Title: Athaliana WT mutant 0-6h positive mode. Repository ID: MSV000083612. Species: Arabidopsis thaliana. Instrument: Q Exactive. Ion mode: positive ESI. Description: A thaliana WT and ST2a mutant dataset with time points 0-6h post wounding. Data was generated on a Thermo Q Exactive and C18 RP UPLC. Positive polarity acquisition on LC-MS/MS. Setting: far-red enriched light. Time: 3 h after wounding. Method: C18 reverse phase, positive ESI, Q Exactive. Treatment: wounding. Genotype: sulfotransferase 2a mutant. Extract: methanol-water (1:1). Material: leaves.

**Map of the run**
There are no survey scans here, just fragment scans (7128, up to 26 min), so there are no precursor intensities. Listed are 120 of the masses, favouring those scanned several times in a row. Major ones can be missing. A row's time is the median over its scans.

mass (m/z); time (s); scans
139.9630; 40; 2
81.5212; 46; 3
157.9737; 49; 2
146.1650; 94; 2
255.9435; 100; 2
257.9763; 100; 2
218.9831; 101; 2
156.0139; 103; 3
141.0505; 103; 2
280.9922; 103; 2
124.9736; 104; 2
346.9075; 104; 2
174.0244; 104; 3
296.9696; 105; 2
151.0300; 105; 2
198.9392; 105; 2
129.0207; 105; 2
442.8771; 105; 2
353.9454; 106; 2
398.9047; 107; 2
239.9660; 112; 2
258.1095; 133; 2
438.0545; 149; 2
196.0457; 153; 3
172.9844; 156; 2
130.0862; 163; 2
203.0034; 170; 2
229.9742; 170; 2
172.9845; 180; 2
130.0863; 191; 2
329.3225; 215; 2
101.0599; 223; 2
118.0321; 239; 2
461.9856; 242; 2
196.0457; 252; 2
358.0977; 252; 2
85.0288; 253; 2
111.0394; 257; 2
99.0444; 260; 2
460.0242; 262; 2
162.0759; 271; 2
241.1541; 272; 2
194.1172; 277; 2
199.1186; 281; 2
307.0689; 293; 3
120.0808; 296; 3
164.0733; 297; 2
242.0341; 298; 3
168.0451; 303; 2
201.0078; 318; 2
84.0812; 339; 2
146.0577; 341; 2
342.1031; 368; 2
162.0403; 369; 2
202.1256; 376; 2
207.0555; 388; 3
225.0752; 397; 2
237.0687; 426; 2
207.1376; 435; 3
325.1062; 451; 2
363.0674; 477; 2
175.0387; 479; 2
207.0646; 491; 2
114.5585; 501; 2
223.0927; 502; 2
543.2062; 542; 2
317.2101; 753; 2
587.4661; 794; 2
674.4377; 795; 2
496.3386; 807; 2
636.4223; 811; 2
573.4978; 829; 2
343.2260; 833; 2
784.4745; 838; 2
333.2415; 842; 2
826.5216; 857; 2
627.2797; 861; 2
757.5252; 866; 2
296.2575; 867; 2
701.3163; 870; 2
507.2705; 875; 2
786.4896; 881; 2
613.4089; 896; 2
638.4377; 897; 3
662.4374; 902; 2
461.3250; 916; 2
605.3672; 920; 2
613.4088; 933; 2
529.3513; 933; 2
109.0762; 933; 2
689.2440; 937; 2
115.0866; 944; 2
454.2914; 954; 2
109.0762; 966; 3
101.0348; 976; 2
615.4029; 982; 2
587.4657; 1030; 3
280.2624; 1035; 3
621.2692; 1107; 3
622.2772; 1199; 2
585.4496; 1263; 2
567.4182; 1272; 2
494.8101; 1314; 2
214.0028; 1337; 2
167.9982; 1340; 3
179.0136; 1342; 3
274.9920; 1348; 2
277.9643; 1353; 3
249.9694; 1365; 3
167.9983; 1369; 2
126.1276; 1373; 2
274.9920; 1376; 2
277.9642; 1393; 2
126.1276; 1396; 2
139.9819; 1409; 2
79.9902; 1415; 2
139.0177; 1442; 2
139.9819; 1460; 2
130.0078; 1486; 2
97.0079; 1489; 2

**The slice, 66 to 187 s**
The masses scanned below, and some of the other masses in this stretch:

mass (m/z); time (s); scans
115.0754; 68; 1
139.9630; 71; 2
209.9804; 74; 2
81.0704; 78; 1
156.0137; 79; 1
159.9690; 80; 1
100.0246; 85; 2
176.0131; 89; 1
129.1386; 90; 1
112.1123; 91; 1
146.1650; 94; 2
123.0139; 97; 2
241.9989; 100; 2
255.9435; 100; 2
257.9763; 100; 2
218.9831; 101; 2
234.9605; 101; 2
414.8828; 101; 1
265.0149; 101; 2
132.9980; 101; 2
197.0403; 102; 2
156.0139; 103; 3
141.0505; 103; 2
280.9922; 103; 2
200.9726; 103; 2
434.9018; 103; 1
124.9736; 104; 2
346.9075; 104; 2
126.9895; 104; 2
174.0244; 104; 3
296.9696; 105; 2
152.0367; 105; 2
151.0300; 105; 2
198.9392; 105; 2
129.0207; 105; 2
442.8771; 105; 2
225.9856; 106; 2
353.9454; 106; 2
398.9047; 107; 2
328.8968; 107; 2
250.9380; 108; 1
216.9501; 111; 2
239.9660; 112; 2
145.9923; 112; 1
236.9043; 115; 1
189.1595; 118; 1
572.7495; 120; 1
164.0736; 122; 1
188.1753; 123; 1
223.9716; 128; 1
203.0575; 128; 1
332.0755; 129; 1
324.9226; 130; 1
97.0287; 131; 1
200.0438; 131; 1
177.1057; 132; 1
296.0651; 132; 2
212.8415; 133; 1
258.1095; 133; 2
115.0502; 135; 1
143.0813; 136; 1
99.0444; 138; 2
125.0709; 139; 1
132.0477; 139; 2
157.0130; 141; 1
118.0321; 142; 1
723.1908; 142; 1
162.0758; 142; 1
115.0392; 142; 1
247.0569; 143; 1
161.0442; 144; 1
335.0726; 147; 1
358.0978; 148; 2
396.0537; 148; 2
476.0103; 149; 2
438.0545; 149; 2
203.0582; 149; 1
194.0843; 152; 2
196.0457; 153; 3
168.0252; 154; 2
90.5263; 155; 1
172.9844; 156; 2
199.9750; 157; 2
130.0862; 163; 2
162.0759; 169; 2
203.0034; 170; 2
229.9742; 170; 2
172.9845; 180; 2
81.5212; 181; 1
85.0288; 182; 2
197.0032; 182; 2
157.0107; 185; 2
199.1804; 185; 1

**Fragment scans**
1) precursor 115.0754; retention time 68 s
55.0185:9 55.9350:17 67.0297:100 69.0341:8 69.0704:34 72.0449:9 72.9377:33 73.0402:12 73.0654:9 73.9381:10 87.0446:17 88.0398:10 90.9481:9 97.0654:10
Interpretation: C6H11O2+; most likely C6H10O2 as [M+H]+. No structure assigned. Some main peaks are unassigned, so the spectrum may be mixed.

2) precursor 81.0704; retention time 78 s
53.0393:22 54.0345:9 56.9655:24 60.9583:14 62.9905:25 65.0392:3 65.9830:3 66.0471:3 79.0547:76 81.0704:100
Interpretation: Losses from the precursor: C2H4 to 53.0393. Small ions: 79.0547 C6H7+, 53.0393 C4H5+.

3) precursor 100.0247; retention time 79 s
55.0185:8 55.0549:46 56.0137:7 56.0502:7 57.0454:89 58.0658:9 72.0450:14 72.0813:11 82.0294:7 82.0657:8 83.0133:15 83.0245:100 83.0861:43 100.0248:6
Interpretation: No confident match or formula.

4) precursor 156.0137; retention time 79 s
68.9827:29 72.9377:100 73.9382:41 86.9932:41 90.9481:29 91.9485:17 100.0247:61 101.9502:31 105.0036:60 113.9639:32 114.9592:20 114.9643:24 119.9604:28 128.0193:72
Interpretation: Probably not a sample metabolite as such: magnesium adduct ion, MgC4H6NO4+. This scan alone may not settle the call.

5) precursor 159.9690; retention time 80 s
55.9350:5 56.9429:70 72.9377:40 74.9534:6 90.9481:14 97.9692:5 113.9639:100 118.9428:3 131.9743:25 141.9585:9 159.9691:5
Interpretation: Reads as inorganic or metal-containing ion.

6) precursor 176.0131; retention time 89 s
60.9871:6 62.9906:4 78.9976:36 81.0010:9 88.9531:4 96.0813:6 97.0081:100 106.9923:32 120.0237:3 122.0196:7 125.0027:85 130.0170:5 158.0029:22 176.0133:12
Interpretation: Losses from the precursor: H2O to 158.0029.

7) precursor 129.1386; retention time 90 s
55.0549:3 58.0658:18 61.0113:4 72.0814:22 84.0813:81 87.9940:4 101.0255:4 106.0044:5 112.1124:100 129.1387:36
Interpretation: Ion formula C7H17N2+; adduct and structure open. Likely class: Organonitrogen compounds.
Chance of each structure for C7H16N2 [M+H]+: 3-pyrrolidin-1-ylpropan-1-amine, NCCCN1CCCC1, p=0.29; something else, p=0.71
Fragment ions: 58.0658 C3H8N+ loss of C4H9N; 72.0814 C4H10N+ loss of C3H7N; 84.0813 C5H10N+ loss of C2H7N; 112.1124 C7H14N+ loss of NH3; 129.1387 precursor

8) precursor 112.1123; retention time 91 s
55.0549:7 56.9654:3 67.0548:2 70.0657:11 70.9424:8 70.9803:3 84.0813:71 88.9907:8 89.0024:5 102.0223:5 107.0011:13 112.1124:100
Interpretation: Ion formula C7H14N+; adduct and structure open. May be an in-source fragment.
Fragment ions: 55.0549 C4H7+ loss of C3H7N; 70.0657 C4H8N+ loss of C3H6; 84.0813 C5H10N+ loss of C2H4; 112.1124 precursor

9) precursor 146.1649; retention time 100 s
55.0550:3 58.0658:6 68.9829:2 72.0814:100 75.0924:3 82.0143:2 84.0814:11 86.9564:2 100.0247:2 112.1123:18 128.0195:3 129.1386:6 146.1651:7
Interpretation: Neutral formula C7H19N3 ([M+H]+); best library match spermidine, SMILES NCCCCNCCCN.
Fragment ions: 55.0550 C4H7+; 58.0658 C3H8N+ loss of C4H12N2; 72.0814 C4H10N+ from *CCCCN; 75.0924 C3H11N2+ loss of C4H9N; 129.1386 C7H17N2+ loss of NH3; 146.1651 precursor

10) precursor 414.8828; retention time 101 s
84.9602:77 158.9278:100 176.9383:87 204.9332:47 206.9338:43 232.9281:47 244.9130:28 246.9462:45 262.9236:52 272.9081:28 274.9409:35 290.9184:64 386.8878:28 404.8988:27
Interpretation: Reads as inorganic or metal-containing ion.

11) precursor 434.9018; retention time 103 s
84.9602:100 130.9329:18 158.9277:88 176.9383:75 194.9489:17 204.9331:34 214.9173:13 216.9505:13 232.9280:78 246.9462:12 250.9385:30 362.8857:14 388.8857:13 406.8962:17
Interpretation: Reads as inorganic or metal-containing ion.

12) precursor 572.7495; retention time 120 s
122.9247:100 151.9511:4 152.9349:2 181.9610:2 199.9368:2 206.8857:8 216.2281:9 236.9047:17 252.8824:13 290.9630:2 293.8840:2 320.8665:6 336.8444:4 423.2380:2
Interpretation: Reads as inorganic or metal-containing ion.

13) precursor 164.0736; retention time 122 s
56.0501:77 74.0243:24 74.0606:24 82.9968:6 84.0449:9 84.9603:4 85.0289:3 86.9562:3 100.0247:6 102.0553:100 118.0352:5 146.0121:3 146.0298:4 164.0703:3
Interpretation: Putatively S-methylmethionine (C6H14NO2S, [M]+): C[S+](C)CCC(N)C(=O)O. (Carboxylic acids and derivatives).
Fragment ions: 56.0501 C3H6N+; 74.0243 C2H4NO2+ loss of C4H10S; 74.0606 C3H8NO+ loss of C3H6OS; 84.0449 C4H6NO+; 85.0289 C4H5O2+; 102.0553 C4H8NO2+ from *CCC(N)C(=O)O

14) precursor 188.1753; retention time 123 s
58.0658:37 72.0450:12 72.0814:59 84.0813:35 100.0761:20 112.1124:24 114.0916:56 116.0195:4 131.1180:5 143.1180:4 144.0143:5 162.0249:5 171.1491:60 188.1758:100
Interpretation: Putatively N8-Acetylspermidine (C9H21N3O, [M+H]+): CC(O)=NCCCCNCCCN. (Carboximidic acids and derivatives).
Fragment ions: 58.0658 C3H8N+; 72.0450 C3H6NO+; 72.0814 C4H10N+; 84.0813 C5H10N+; 100.0761 C5H10NO+ from *CCCN=C(C)O; 112.1124 C7H14N+ loss of C2H8N2O; 114.0916 C6H12NO+ from *CCCCN=C(C)O; 131.1180 C6H15N2O+ from *NCCCCN=C(C)O; 143.1180 C7H15N2O+ loss of C2H7N; 171.1491 C9H19N2O+ loss of NH3; 188.1758 precursor

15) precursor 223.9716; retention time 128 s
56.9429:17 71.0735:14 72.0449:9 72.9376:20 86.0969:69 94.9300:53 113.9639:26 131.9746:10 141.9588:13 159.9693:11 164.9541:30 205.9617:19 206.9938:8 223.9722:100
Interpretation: Reads as inorganic or metal-containing ion.

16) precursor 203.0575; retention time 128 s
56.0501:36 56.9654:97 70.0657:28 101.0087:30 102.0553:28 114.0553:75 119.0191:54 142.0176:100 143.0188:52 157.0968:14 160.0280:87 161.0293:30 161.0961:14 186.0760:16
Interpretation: Small ions: 114.0553 C5H8NO2+, 102.0553 C4H8NO2+, 70.0657 C4H8N+, 56.0501 C3H6N+.

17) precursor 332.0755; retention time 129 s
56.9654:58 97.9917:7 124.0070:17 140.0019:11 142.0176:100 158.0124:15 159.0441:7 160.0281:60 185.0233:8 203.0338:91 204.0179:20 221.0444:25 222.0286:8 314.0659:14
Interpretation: Probably not a sample metabolite as such: calcium adduct ion, CaC10H21O8Na+.

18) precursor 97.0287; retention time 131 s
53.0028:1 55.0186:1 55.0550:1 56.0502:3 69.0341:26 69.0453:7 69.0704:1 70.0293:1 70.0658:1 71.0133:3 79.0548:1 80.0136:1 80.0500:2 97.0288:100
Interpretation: Ion formula C5H5O2+; adduct and structure open. May be an in-source fragment.
Fragment ions: 69.0341 C4H5O+ loss of CO; 71.0133 C3H3O2+ loss of C2H2; 97.0288 precursor

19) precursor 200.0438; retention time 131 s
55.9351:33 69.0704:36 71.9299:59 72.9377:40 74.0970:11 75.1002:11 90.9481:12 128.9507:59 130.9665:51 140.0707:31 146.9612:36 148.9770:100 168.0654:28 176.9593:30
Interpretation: Not annotated.

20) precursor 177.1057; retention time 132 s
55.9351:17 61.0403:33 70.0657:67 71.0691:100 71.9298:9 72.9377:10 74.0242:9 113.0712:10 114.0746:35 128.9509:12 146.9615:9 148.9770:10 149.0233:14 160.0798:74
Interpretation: Ion formula C6H14N3O3+; adduct and structure open. What was isolated is the M+1 isotope of that ion.

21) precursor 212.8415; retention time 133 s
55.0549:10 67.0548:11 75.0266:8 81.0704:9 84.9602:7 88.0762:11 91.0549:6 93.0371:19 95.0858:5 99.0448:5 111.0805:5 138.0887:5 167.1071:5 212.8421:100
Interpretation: No confident match or formula.

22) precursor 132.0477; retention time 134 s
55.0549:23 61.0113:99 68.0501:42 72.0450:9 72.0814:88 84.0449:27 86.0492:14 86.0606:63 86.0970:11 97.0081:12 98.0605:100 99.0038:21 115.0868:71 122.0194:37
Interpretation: Ion formula C5H10NOS+; adduct and structure open.
Fragment ions: 55.0549 C4H7+ loss of CH3NOS; 61.0113 C2H5S+ loss of C3H5NO; 68.0501 C4H6N+ loss of CH4OS; 72.0450 C3H6NO+ loss of C2H4S; 72.0814 C4H10N+ loss of COS; 84.0449 C4H6NO+ loss of CH4S; 86.0606 C4H8NO+ loss of CH2S; 98.0605 C5H8NO+ loss of H2S

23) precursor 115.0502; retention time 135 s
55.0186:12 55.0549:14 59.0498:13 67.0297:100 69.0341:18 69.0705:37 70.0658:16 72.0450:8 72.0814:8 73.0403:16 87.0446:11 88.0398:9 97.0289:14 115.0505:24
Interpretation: C4H7N2O2+; most likely C4H6N2O2 as [M+H]+. No structure assigned.
Fragment ions: 55.0186 C3H3O+ loss of CH4N2O; 59.0498 C3H7O+ loss of CN2O; 67.0297 C3H3N2+ loss of CH4O2; 72.0450 C3H6NO+ loss of HNCO; 73.0403 C2H5N2O+ loss of C2H2O; 88.0398 C3H6NO2+ loss of HCN; 115.0505 precursor

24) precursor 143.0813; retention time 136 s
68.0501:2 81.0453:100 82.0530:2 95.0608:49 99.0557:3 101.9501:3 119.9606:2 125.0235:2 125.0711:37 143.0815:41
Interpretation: C6H11N2O2+; most likely C6H10N2O2 as [M+H]+. No structure assigned.
Fragment ions: 81.0453 C4H5N2+ loss of C2H6O2; 95.0608 C5H7N2+ loss of CH4O2; 125.0711 C6H9N2O+ loss of H2O; 143.0815 precursor

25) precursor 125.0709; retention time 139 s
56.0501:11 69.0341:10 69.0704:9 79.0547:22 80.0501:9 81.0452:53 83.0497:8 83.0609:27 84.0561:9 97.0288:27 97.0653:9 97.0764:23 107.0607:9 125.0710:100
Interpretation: C6H9N2O+; most likely C6H8N2O as [M+H]+. No structure assigned.
Fragment ions: 56.0501 C3H6N+ loss of C3H3NO; 69.0341 C4H5O+ loss of C2H4N2; 69.0704 C5H9+ loss of CN2O; 80.0501 C5H6N+ loss of CH3NO; 81.0452 C4H5N2+ loss of C2H4O; 83.0609 C4H7N2+ loss of C2H2O; 97.0764 C5H9N2+ loss of CO; 107.0607 C6H7N2+ loss of H2O; 125.0710 precursor

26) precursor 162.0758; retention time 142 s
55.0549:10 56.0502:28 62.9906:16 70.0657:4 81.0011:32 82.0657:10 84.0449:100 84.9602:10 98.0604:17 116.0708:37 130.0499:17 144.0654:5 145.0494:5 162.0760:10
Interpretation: C6H12NO4+; most likely C6H11NO4 as [M+H]+. No structure assigned. Likely class: Carboxylic acids and derivatives.
Chance of each structure for C6H11NO4 [M+H]+: Glutamic acid gamma methyl ester, COC(=O)CCC(N)C(=O)O, p=0.36; Aminoadipate, NC(CCCC(=O)O)C(=O)O, p=0.11; something else, p=0.53
Fragment ions: 55.0549 C4H7+; 56.0502 C3H6N+; 70.0657 C4H8N+ loss of C2H4O4; 82.0657 C5H8N+ loss of CH4O4; 84.0449 C4H6NO+ loss of C2H6O3; 98.0604 C5H8NO+ loss of CH2O2 + H2O; 116.0708 C5H10NO2+ loss of CH2O2; 130.0499 C5H8NO3+ loss of CH4O; 144.0654 C6H10NO3+ loss of H2O; 145.0494 C6H9O4+ loss of NH3; 162.0760 precursor

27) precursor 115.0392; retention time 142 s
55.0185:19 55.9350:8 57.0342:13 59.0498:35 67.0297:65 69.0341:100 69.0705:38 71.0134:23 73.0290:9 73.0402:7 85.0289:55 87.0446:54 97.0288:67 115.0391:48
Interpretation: Ion formula C5H7O3+; adduct and structure open.
Fragment ions: 55.0185 C3H3O+ loss of C2H4O2; 57.0342 C3H5O+ loss of C2H2O2; 59.0498 C3H7O+ loss of C2O2; 69.0341 C4H5O+ loss of CH2O2; 71.0134 C3H3O2+ loss of C2H4O; 73.0290 C3H5O2+ loss of C2H2O; 85.0289 C4H5O2+ loss of CH2O; 87.0446 C4H7O2+ loss of CO; 97.0288 C5H5O2+ loss of H2O; 115.0391 precursor

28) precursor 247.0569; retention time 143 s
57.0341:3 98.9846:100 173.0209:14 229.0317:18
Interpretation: C6H16O8P+; most likely C6H15O8P as [M+H]+. No structure assigned.
Chance of each structure for C6H15O8P [M+H]+: glycero-3-phospho-(1'-glycerol), O=P(O)(OCC(O)CO)OCC(O)CO, p=0.60; O=P(O)(OCC(O)CO)OC(CO)CO, p=0.04; something else, p=0.36
Fragment ions: 98.9846 H4O4P+; 173.0209 C3H10O6P+ loss of C3H6O2

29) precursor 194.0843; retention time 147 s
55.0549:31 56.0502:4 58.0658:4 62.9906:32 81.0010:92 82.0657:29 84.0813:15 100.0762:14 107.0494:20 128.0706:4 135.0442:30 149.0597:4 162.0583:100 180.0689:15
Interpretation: C7H16NO3S+; most likely C7H15NO3S as [M+H]+. No structure assigned.
Fragment ions: 55.0549 C4H7+; 58.0658 C3H8N+; 62.9906 CH3OS+; 81.0010 CH5O2S+; 82.0657 C5H8N+; 84.0813 C5H10N+; 100.0762 C5H10NO+ loss of C2H6O2S; 107.0494 C7H7O+; 162.0583 C6H12NO2S+ loss of CH4O; 180.0689 C6H14NO3S+ loss of CH2

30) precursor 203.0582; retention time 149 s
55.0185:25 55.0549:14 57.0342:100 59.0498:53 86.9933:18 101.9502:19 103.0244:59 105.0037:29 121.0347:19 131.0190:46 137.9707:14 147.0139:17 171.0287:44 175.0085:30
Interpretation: Small ions: 59.0498 C3H7O+, 57.0342 C3H5O+, 55.0549 C4H7+, 55.0185 C3H3O+.

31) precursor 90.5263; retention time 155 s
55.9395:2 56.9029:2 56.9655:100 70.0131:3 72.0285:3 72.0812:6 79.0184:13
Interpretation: No confident match or formula.

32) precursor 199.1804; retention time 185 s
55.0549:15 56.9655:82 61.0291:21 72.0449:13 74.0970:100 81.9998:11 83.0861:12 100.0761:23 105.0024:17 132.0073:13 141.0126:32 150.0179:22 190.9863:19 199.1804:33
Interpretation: C11H23N2O+; most likely C11H22N2O as [M+H]+. No structure assigned. Some main peaks are unassigned, so the spectrum may be mixed.

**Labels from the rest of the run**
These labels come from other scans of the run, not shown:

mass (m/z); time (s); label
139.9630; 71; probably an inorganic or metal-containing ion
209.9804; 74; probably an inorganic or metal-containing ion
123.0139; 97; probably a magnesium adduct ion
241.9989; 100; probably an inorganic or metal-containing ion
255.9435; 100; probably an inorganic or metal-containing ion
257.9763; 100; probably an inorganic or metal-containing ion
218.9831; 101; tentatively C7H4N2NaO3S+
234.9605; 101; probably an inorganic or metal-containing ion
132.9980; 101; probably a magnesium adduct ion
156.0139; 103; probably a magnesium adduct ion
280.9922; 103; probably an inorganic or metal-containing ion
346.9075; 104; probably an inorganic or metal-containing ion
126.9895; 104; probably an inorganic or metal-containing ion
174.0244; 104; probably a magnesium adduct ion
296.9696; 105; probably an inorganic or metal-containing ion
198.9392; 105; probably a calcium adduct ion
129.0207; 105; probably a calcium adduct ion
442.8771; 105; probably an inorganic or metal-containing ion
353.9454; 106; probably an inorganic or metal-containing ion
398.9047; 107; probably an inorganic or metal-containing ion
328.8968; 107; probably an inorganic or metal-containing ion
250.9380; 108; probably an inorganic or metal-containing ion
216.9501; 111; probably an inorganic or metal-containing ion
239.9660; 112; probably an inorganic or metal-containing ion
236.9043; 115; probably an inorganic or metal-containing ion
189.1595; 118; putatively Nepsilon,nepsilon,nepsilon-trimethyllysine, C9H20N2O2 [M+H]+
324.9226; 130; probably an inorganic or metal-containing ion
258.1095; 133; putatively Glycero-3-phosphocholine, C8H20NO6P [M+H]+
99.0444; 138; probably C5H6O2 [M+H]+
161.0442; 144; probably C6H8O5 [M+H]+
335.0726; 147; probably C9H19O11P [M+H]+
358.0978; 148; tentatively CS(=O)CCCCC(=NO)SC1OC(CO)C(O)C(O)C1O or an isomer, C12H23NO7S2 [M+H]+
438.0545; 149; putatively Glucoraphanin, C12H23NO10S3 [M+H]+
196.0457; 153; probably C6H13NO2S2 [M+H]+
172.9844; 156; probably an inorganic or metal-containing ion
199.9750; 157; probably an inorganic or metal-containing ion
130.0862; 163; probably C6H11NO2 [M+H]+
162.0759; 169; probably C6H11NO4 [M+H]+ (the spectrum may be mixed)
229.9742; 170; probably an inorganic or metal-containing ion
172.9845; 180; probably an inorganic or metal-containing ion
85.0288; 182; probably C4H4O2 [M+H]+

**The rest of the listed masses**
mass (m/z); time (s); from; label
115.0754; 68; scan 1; probably C6H10O2 [M+H]+ (the spectrum may be mixed)
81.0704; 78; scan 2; unassigned
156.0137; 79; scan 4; probably a magnesium adduct ion
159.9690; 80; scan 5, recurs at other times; probably an inorganic or metal-containing ion (perhaps background, or a peak's tail)
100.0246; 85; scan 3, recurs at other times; unassigned (perhaps background, or a peak's tail)
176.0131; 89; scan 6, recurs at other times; unassigned (perhaps background, or a peak's tail)
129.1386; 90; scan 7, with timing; probably [M+H-NH3]+ of the molecule that gives 146.1650 (putatively spermidine)
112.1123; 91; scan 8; C7H14N+
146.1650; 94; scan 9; putatively spermidine, C7H19N3 [M+H]+
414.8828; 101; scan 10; probably an inorganic or metal-containing ion
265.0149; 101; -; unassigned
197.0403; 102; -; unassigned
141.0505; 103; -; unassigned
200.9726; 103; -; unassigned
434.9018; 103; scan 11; probably an inorganic or metal-containing ion
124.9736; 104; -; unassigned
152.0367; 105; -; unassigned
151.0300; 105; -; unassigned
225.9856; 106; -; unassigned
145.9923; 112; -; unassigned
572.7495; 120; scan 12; probably an inorganic or metal-containing ion
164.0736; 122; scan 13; putatively S-methylmethionine, C6H14NO2S [M]+
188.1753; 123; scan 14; putatively N8-Acetylspermidine, C9H21N3O [M+H]+
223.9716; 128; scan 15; probably an inorganic or metal-containing ion
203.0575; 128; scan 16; unassigned
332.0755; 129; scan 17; probably a calcium adduct ion
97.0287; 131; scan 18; C5H5O2+
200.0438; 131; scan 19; unassigned
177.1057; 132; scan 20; perhaps an isotope peak of C6H14N3O3+
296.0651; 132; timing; probably [M+K]+ of the molecule that gives 258.1095 (putatively Glycero-3-phosphocholine)
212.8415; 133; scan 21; unassigned
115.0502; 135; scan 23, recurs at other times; probably C4H6N2O2 [M+H]+ (perhaps background, or a peak's tail)
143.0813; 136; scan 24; probably C6H10N2O2 [M+H]+
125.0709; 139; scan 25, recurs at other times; probably C6H8N2O [M+H]+ (perhaps background, or a peak's tail)
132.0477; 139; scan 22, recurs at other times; C5H10NOS+ (perhaps background, or a peak's tail)
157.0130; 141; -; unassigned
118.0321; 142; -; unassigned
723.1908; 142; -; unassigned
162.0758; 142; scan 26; probably C6H11NO4 [M+H]+
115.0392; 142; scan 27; C5H7O3+
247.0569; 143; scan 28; probably C6H15O8P [M+H]+
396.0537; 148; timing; probably [M+K]+ of the molecule that gives 358.0978 (tentatively CS(=O)CCCCC(=NO)SC1OC(CO)C(O)C(O)C1O or an isomer)
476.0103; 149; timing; probably [M+K]+ of the molecule that gives 438.0545 (putatively Glucoraphanin)
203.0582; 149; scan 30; unassigned
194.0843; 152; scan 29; probably C7H15NO3S [M+H]+
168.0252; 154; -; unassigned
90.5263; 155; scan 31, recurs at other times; unassigned (perhaps background, or a peak's tail)
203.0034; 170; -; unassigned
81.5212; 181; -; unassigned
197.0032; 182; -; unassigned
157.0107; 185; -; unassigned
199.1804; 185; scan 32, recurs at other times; probably C11H22N2O [M+H]+ (the spectrum may be mixed) (perhaps background, or a peak's tail)

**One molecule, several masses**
- At 94 s, 2 masses probably come from one molecule, putatively spermidine (C7H19N3): 146.1650 [M+H]+ and 129.1386 [M+H-NH3]+.
- At 133 s, 2 masses probably come from one molecule, putatively Glycero-3-phosphocholine (C8H20NO6P): 258.1095 [M+H]+ and 296.0651 [M+K]+.
- At 148 s, 2 masses probably come from one molecule, tentatively CS(=O)CCCCC(=NO)SC1OC(CO)C(O)C(O)C1O or an isomer (C12H23NO7S2): 358.0978 [M+H]+ and 396.0537 [M+K]+.
- At 149 s, 2 masses probably come from one molecule, putatively Glucoraphanin (C12H23NO10S3): 438.0545 [M+H]+ and 476.0103 [M+K]+.